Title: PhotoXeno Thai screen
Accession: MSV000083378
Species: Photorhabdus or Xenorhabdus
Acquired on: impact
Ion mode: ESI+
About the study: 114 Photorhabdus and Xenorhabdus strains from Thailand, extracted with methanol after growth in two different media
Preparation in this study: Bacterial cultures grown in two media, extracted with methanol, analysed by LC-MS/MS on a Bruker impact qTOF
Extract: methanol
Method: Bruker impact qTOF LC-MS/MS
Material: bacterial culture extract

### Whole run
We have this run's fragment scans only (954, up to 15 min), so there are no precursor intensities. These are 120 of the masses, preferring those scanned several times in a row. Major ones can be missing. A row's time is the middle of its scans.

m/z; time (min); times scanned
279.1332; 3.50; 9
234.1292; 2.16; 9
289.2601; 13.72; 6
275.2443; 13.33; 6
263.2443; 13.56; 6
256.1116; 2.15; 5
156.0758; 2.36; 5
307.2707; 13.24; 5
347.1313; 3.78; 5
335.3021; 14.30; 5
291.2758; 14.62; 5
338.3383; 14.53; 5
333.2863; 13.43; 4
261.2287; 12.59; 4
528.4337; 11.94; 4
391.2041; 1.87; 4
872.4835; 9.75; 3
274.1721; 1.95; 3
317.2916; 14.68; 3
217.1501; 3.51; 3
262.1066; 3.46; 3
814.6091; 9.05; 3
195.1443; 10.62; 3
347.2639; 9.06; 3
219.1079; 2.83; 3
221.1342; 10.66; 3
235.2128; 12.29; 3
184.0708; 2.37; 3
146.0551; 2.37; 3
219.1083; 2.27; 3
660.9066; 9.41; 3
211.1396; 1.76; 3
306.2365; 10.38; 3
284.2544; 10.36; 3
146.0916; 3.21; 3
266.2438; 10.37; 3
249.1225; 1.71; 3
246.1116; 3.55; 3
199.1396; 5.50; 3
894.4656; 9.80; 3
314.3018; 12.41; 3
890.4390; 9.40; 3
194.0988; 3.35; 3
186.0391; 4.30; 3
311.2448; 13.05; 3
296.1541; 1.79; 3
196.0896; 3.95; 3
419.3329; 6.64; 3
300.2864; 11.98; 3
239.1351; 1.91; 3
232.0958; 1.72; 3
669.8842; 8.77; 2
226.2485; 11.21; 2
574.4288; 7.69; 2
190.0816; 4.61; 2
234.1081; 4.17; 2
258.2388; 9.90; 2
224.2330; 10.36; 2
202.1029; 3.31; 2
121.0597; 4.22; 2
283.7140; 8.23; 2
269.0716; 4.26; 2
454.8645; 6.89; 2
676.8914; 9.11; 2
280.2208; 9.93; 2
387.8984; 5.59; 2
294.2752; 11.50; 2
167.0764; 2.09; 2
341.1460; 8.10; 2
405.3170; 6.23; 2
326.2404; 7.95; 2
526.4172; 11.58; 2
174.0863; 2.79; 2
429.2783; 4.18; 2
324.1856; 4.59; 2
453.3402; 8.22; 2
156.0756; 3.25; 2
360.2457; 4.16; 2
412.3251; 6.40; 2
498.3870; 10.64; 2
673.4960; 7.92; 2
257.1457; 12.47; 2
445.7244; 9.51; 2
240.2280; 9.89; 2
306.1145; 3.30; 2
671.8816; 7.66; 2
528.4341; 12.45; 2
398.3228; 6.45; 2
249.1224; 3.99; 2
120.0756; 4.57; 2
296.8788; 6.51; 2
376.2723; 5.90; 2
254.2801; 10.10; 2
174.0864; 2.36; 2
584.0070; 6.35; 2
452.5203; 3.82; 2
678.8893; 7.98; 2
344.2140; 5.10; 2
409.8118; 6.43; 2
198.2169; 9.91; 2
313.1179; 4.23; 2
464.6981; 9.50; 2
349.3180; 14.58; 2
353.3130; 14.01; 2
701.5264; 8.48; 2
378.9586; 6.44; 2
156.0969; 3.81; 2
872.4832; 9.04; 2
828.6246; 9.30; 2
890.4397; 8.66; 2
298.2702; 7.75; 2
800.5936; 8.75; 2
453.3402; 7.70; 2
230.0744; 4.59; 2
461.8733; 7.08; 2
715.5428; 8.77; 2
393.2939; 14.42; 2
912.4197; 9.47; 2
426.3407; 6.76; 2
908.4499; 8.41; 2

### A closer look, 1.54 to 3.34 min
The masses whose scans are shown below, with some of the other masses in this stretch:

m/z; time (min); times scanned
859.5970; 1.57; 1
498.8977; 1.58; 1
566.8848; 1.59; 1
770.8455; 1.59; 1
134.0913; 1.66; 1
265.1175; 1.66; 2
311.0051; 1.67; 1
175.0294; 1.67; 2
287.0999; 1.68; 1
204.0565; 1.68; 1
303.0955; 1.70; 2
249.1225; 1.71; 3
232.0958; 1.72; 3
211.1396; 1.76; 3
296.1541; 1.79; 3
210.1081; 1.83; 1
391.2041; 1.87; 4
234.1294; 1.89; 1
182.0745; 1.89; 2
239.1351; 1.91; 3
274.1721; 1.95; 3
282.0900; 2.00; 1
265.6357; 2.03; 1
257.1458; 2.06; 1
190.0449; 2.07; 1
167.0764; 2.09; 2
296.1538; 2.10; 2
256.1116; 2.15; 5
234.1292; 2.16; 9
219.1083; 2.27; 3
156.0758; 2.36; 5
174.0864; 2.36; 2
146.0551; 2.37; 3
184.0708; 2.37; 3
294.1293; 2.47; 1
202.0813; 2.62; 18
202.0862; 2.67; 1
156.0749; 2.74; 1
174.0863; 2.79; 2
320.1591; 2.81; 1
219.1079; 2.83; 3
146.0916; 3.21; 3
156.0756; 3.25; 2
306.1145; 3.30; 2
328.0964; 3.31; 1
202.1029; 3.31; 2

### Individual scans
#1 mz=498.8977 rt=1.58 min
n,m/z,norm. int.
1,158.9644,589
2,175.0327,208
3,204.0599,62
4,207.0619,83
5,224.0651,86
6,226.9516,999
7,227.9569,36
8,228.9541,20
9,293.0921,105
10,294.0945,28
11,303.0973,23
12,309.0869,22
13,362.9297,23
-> Reads as salt cluster ion. This scan alone may not settle the call.

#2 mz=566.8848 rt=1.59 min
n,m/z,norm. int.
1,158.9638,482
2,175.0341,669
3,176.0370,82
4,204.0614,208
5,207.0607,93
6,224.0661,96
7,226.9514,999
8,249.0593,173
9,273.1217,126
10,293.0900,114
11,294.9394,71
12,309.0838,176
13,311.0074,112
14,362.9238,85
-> Reads as salt cluster ion. This scan alone may not settle the call.

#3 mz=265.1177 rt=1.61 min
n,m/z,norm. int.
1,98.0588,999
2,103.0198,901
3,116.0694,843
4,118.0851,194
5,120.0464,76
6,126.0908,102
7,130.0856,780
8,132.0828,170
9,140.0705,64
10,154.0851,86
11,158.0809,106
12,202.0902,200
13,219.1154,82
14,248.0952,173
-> Low-mass fragments fit 118.0851 C5H12NO2+, 116.0694 C5H10NO2+. Tentative formulas, best first: C10H21N2O4S+ 0.27. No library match.

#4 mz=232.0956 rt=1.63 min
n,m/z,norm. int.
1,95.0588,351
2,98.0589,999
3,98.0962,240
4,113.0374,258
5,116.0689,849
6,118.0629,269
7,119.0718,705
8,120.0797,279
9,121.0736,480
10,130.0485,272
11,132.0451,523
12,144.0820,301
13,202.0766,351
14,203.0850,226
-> Ion formula probably C13H14NO3+.
Peak formulas, by exact mass: 132.0451 = C8H6NO+; 130.0485 = C5H8NO3+; 120.0797 = C8H10N+; 118.0629 = C8H8N+; 116.0689 = C5H10NO2+; 113.0374 = C9H5+; 98.0589 = C5H8NO+

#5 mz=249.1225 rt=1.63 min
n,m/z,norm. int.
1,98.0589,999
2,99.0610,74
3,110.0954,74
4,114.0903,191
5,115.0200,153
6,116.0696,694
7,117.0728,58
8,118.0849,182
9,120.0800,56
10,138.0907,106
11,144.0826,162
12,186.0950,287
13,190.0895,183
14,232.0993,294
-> Ion formula probably C13H17N2O3+. This scan alone may not settle the call.
Peak formulas, by exact mass: 138.0907 = C8H12NO+; 120.0800 = C8H10N+; 118.0849 = C5H12NO2+; 116.0696 = C5H10NO2+; 114.0903 = C6H12NO+; 110.0954 = C7H12N+; 98.0589 = C5H8NO+

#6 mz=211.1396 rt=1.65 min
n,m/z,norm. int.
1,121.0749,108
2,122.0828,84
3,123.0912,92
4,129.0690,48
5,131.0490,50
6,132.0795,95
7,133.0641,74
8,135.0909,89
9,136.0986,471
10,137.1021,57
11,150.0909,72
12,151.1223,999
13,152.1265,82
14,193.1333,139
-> Ion C11H19N2O2+, likely [M+H]+ of C11H18N2O2; structure open.
Peak formulas, by exact mass: 193.1333 = C11H17N2O+ (loss of H2O); 151.1223 = C9H15N2+ (loss of C2H4O2); 150.0909 = C9H12NO+ (loss of C2H7NO); 135.0909 = C8H11N2+ (loss of C3H8O2); 133.0641 = C9H9O+; 132.0795 = C9H10N+; 129.0690 = C10H9+; 123.0912 = C7H11N2+ (loss of C4H8O2); 121.0749 = C7H9N2+ (loss of C4H10O2)

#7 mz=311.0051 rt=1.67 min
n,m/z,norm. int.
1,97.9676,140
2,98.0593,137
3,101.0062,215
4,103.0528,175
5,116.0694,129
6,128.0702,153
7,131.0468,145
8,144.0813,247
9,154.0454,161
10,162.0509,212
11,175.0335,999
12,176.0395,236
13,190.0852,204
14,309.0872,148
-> Formula: undetermined. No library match.

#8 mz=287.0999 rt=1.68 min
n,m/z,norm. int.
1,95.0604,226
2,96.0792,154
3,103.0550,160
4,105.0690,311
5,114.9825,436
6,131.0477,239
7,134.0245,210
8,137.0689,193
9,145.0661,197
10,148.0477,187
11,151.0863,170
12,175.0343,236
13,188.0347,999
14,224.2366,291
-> Ion formula probably C10H20N2NaO4S+. Another ion of the same compound would help confirm this.
Peak formulas, by exact mass: 151.0863 = C8H11N2O+; 145.0661 = C7H13OS+; 105.0690 = C8H9+; 103.0550 = C8H7+; 95.0604 = C5H7N2+

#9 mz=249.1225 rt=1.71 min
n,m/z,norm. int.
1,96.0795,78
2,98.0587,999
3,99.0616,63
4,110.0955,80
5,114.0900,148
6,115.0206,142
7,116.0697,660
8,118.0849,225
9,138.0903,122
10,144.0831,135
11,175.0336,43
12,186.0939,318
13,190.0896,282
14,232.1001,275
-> Ion formula probably C13H17N2O3+. This scan alone may not settle the call.
Peak formulas, by exact mass: 138.0903 = C8H12NO+; 118.0849 = C5H12NO2+; 116.0697 = C5H10NO2+; 114.0900 = C6H12NO+; 110.0955 = C7H12N+; 98.0587 = C5H8NO+; 96.0795 = C6H10N+

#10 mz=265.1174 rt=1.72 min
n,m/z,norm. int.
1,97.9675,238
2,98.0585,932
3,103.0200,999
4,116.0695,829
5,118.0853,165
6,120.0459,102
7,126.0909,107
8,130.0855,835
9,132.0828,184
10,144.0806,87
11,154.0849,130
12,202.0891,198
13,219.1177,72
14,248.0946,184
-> Ion formula probably C10H21N2O4S+. This scan alone may not settle the call.
Peak formulas, by exact mass: 248.0946 = C10H18NO4S+ (loss of NH3); 202.0891 = C9H16NO2S+ (loss of CH5NO2); 154.0849 = C8H12NO2+; 144.0806 = C10H10N+; 132.0828 = C6H14NS+; 130.0855 = C6H12NO2+; 126.0909 = C7H12NO+; 120.0459 = C4H10NOS+; 118.0853 = C5H12NO2+; 116.0695 = C5H10NO2+; 103.0200 = C4H7OS+; 98.0585 = C5H8NO+; 97.9675 = C3NOS+

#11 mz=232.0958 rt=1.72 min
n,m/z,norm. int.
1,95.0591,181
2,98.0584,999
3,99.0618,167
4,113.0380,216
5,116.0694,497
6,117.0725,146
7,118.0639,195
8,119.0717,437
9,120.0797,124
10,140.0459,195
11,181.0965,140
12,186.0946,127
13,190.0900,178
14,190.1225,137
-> Ion formula probably C13H14NO3+.
Peak formulas, by exact mass: 120.0797 = C8H10N+; 118.0639 = C8H8N+; 116.0694 = C5H10NO2+; 113.0380 = C9H5+; 98.0584 = C5H8NO+

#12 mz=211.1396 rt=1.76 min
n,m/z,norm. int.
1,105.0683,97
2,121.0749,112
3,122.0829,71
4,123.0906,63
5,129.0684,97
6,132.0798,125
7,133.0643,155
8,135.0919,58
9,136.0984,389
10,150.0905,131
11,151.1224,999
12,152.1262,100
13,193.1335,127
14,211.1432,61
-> Ion C11H19N2O2+, likely [M+H]+ of C11H18N2O2; structure open.
Peak formulas, by exact mass: 211.1432 = precursor; 193.1335 = C11H17N2O+ (loss of H2O); 151.1224 = C9H15N2+ (loss of C2H4O2); 150.0905 = C9H12NO+ (loss of C2H7NO); 135.0919 = C8H11N2+ (loss of C3H8O2); 133.0643 = C9H9O+; 132.0798 = C9H10N+; 129.0684 = C10H9+; 123.0906 = C7H11N2+ (loss of C4H8O2); 121.0749 = C7H9N2+ (loss of C4H10O2); 105.0683 = C8H9+

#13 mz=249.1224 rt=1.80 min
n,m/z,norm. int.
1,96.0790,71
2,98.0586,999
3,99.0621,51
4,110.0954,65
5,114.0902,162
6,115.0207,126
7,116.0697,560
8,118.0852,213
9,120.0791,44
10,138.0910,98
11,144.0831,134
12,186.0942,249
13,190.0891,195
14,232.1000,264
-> Ion C13H17N2O3+, likely [M+H]+ of C13H16N2O3; structure open. This scan alone may not settle the call.
Peak formulas, by exact mass: 138.0910 = C8H12NO+; 120.0791 = C8H10N+; 118.0852 = C5H12NO2+; 116.0697 = C5H10NO2+; 114.0902 = C6H12NO+; 110.0954 = C7H12N+; 98.0586 = C5H8NO+; 96.0790 = C6H10N+

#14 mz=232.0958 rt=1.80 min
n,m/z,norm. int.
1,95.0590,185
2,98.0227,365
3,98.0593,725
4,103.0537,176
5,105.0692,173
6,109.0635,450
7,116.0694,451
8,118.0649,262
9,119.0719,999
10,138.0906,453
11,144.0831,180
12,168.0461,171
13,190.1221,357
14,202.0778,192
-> Comes out with scan 13, and together they fit one molecule, C13H16N2O3, as [M+H]+ there and [M+H-NH3]+ here. Without that clue: Neutral losses: C5H7NO3 to 103.0537. Tentative formulas, best first: C13H14NO3+ 0.66. The first would be C13H13NO3 as [M+H]+. Assuming C13H14NO3+: fragments: 118.0649 C8H8N+, 116.0694 C5H10NO2+, 109.0635 C7H9O+, 105.0692 C8H9+, 103.0537 C8H7+, 98.0593 C5H8NO+, 98.0227 C4H4NO2+. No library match.

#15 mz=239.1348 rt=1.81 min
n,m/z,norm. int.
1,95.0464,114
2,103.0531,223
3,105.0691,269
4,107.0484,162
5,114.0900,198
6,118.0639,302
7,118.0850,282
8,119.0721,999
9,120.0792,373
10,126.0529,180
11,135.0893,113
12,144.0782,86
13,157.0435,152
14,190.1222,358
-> Low-mass fragments fit 118.0850 C5H12NO2+. Tentative formulas, best first: C12H19N2O3+ 0.12. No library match.

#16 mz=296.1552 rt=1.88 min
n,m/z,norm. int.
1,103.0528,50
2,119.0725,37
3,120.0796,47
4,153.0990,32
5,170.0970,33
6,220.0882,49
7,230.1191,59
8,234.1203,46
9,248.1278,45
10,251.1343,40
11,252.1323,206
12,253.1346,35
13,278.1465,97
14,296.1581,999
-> Neutral losses: H2O to 278.1465, CH3NO to 251.1343. Tentative formulas, best first: C14H22N3O4+ 0.12. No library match.

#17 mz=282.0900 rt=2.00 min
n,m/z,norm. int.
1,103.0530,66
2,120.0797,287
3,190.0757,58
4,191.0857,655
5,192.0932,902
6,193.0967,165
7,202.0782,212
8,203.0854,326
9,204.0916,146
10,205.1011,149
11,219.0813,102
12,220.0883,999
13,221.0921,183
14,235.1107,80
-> Reads as calcium adduct ion (CaC16H18O2+).

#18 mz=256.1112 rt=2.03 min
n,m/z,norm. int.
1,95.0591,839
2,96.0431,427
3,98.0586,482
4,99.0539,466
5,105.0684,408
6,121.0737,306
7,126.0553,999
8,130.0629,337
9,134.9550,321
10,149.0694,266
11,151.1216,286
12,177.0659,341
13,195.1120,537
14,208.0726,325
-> Formula: undetermined. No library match.

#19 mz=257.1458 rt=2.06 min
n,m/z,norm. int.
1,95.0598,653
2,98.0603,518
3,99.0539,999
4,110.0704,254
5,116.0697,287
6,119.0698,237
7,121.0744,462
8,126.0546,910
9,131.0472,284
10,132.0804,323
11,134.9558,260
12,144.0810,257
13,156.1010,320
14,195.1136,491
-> Low-mass fragments fit 116.0697 C5H10NO2+. Tentative formulas, best first: C12H21N2O4+ 0.13. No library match.

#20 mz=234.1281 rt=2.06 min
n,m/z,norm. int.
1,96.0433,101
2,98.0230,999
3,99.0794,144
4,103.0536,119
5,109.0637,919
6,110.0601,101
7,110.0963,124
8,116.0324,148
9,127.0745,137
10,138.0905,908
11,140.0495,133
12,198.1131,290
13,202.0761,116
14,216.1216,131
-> Low-mass fragments fit 110.0963 C7H12N+. Formula: undetermined. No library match.

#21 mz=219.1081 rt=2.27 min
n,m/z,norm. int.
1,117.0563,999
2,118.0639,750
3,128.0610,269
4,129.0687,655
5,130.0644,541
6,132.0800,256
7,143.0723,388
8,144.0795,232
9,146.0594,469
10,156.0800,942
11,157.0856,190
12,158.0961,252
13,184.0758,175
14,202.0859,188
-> Ion C12H15N2O2+, likely [M+H]+ of C12H14N2O2; structure open.
Peak formulas, by exact mass: 202.0859 = C12H12NO2+ (loss of NH3); 184.0758 = C12H10NO+ (loss of H2O + NH3); 158.0961 = C11H12N+ (loss of CH3NO2); 156.0800 = C11H10N+ (loss of CH5NO2); 146.0594 = C9H8NO+ (loss of C3H7NO); 144.0795 = C10H10N+ (loss of C2H5NO2); 132.0800 = C9H10N+ (loss of C3H5NO2); 130.0644 = C9H8N+ (loss of C3H7NO2); 129.0687 = C10H9+ (loss of C2H6N2O2); 118.0639 = C8H8N+

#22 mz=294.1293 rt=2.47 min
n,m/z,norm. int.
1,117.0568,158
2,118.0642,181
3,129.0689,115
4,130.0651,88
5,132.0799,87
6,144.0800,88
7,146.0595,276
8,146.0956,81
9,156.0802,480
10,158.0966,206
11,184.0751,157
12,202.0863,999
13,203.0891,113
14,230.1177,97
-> Ion C15H20NO5+, likely [M+H]+ of C15H19NO5; structure open.
Peak formulas, by exact mass: 230.1177 = C14H16NO2+ (loss of CH2O2 + H2O); 202.0863 = C12H12NO2+ (loss of C3H8O3); 184.0751 = C12H10NO+; 158.0966 = C11H12N+; 156.0802 = C11H10N+; 146.0956 = C10H12N+; 146.0595 = C9H8NO+; 144.0800 = C10H10N+; 132.0799 = C9H10N+; 130.0651 = C9H8N+; 129.0689 = C10H9+; 118.0642 = C8H8N+

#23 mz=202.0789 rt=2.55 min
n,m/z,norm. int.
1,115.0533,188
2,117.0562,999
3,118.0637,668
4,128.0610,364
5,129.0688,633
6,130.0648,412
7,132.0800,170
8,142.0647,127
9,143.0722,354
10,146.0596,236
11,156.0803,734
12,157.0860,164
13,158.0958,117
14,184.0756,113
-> Formula: undetermined. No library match.

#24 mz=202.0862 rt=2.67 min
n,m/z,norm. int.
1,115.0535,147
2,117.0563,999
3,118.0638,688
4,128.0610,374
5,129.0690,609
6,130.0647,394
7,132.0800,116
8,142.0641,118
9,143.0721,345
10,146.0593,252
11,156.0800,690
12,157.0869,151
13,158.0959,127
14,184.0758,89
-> Ion C12H12NO2+, likely [M+H]+ of C12H11NO2; structure open. This scan alone may not settle the call.
Peak formulas, by exact mass: 184.0758 = C12H10NO+ (loss of H2O); 158.0959 = C11H12N+ (loss of CO2); 156.0800 = C11H10N+ (loss of CH2O2); 146.0593 = C9H8NO+ (loss of C3H4O); 142.0641 = C10H8N+ (loss of C2H4O2); 132.0800 = C9H10N+ (loss of C3H2O2); 130.0647 = C9H8N+ (loss of C3H4O2); 129.0690 = C10H9+ (loss of C2H3NO2); 118.0638 = C8H8N+ (loss of C4H4O2); 115.0535 = C9H7+ (loss of C3H5NO2)

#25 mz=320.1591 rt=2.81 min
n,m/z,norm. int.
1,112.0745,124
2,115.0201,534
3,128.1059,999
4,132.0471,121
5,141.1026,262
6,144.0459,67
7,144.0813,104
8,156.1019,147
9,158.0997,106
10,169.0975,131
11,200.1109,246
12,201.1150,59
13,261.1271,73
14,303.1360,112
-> Ion formula probably C13H26N3O4S+.
Peak formulas, by exact mass: 303.1360 = C13H23N2O4S+ (loss of NH3); 261.1271 = C11H21N2O3S+ (loss of C2H5NO); 200.1109 = C10H18NOS+; 169.0975 = C8H13N2O2+; 158.0997 = C8H16NS+; 156.1019 = C8H14NO2+; 144.0813 = C10H10N+; 144.0459 = C6H10NOS+; 141.1026 = C7H13N2O+; 132.0471 = C5H10NOS+; 128.1059 = C7H14NO+; 115.0201 = C5H7OS+; 112.0745 = C6H10NO+

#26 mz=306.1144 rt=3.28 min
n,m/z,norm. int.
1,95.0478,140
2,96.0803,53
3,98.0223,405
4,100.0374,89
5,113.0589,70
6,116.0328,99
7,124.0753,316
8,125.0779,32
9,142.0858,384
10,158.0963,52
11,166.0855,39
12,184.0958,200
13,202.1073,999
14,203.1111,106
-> Ion C12H20NO8+, likely [M+H]+ of C12H19NO8; structure open. Likely class: Carboxylic acids and derivatives.
Peak formulas, by exact mass: 202.1073 = C9H16NO4+; 184.0958 = C9H14NO3+; 158.0963 = C11H12N+; 142.0858 = C7H12NO2+; 124.0753 = C7H10NO+; 116.0328 = C4H6NO3+; 113.0589 = C6H9O2+; 100.0374 = C4H6NO2+; 98.0223 = C4H4NO2+; 96.0803 = C6H10N+; 95.0478 = C6H7O+

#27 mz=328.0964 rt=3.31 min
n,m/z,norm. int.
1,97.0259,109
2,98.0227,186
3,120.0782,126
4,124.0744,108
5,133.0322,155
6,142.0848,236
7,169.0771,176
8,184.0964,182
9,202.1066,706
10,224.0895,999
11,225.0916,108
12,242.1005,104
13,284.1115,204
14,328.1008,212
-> Appears at about the same time as scan 26, and the two masses fit one molecule, C12H19NO8, as [M+H]+ there and [M+Na]+ here. So this ion is probably C12H19NNaO8+.
Peak formulas, by exact mass: 328.1008 = precursor; 284.1115 = C11H19NNaO6+ (loss of CO2); 202.1066 = C9H16NO4+; 184.0964 = C9H14NO3+; 98.0227 = C4H4NO2+

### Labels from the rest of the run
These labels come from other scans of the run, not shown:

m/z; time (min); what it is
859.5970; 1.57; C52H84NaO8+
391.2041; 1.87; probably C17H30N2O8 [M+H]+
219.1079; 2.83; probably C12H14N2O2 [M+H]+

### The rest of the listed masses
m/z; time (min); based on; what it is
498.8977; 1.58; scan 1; probably a salt cluster ion
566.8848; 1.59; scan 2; probably a salt cluster ion
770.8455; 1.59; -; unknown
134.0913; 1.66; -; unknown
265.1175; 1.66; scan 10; tentatively C10H21N2O4S+
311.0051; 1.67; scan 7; unknown
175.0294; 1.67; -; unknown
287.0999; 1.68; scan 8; tentatively C10H20N2NaO4S+
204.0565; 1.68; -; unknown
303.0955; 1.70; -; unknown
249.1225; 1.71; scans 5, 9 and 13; probably C13H16N2O3 [M+H]+
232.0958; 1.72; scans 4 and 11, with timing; probably [M+H-NH3]+ of the molecule that gives 249.1225 (C13H16N2O3)
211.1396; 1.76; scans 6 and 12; probably C11H18N2O2 [M+H]+
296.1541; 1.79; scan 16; unknown
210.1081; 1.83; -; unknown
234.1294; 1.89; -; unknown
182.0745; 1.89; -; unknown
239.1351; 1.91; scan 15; unknown
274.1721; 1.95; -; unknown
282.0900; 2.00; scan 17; probably a calcium adduct ion
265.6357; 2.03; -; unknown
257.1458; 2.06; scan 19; unknown
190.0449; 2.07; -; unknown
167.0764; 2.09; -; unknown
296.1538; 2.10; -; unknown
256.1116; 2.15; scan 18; unknown
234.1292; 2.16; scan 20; unknown
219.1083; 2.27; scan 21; probably C12H14N2O2 [M+H]+
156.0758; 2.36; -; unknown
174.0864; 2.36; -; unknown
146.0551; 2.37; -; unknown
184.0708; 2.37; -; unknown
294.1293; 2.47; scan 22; probably C15H19NO5 [M+H]+
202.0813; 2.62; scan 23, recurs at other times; unknown (perhaps background, or a peak's tail)
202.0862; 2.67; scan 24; probably C12H11NO2 [M+H]+
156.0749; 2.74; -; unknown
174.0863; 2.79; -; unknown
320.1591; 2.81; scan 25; tentatively C13H26N3O4S+
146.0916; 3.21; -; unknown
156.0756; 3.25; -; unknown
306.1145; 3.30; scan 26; probably C12H19NO8 [M+H]+
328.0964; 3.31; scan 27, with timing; probably [M+Na]+ of the molecule that gives 306.1145 (C12H19NO8)
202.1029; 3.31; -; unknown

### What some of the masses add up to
- At 1.71 min, 2 masses probably come from one molecule, C13H16N2O3: 249.1225 [M+H]+ and 232.0958 [M+H-NH3]+.
- At 3.30 min, 2 masses probably come from one molecule, C12H19NO8: 306.1145 [M+H]+ and 328.0964 [M+Na]+.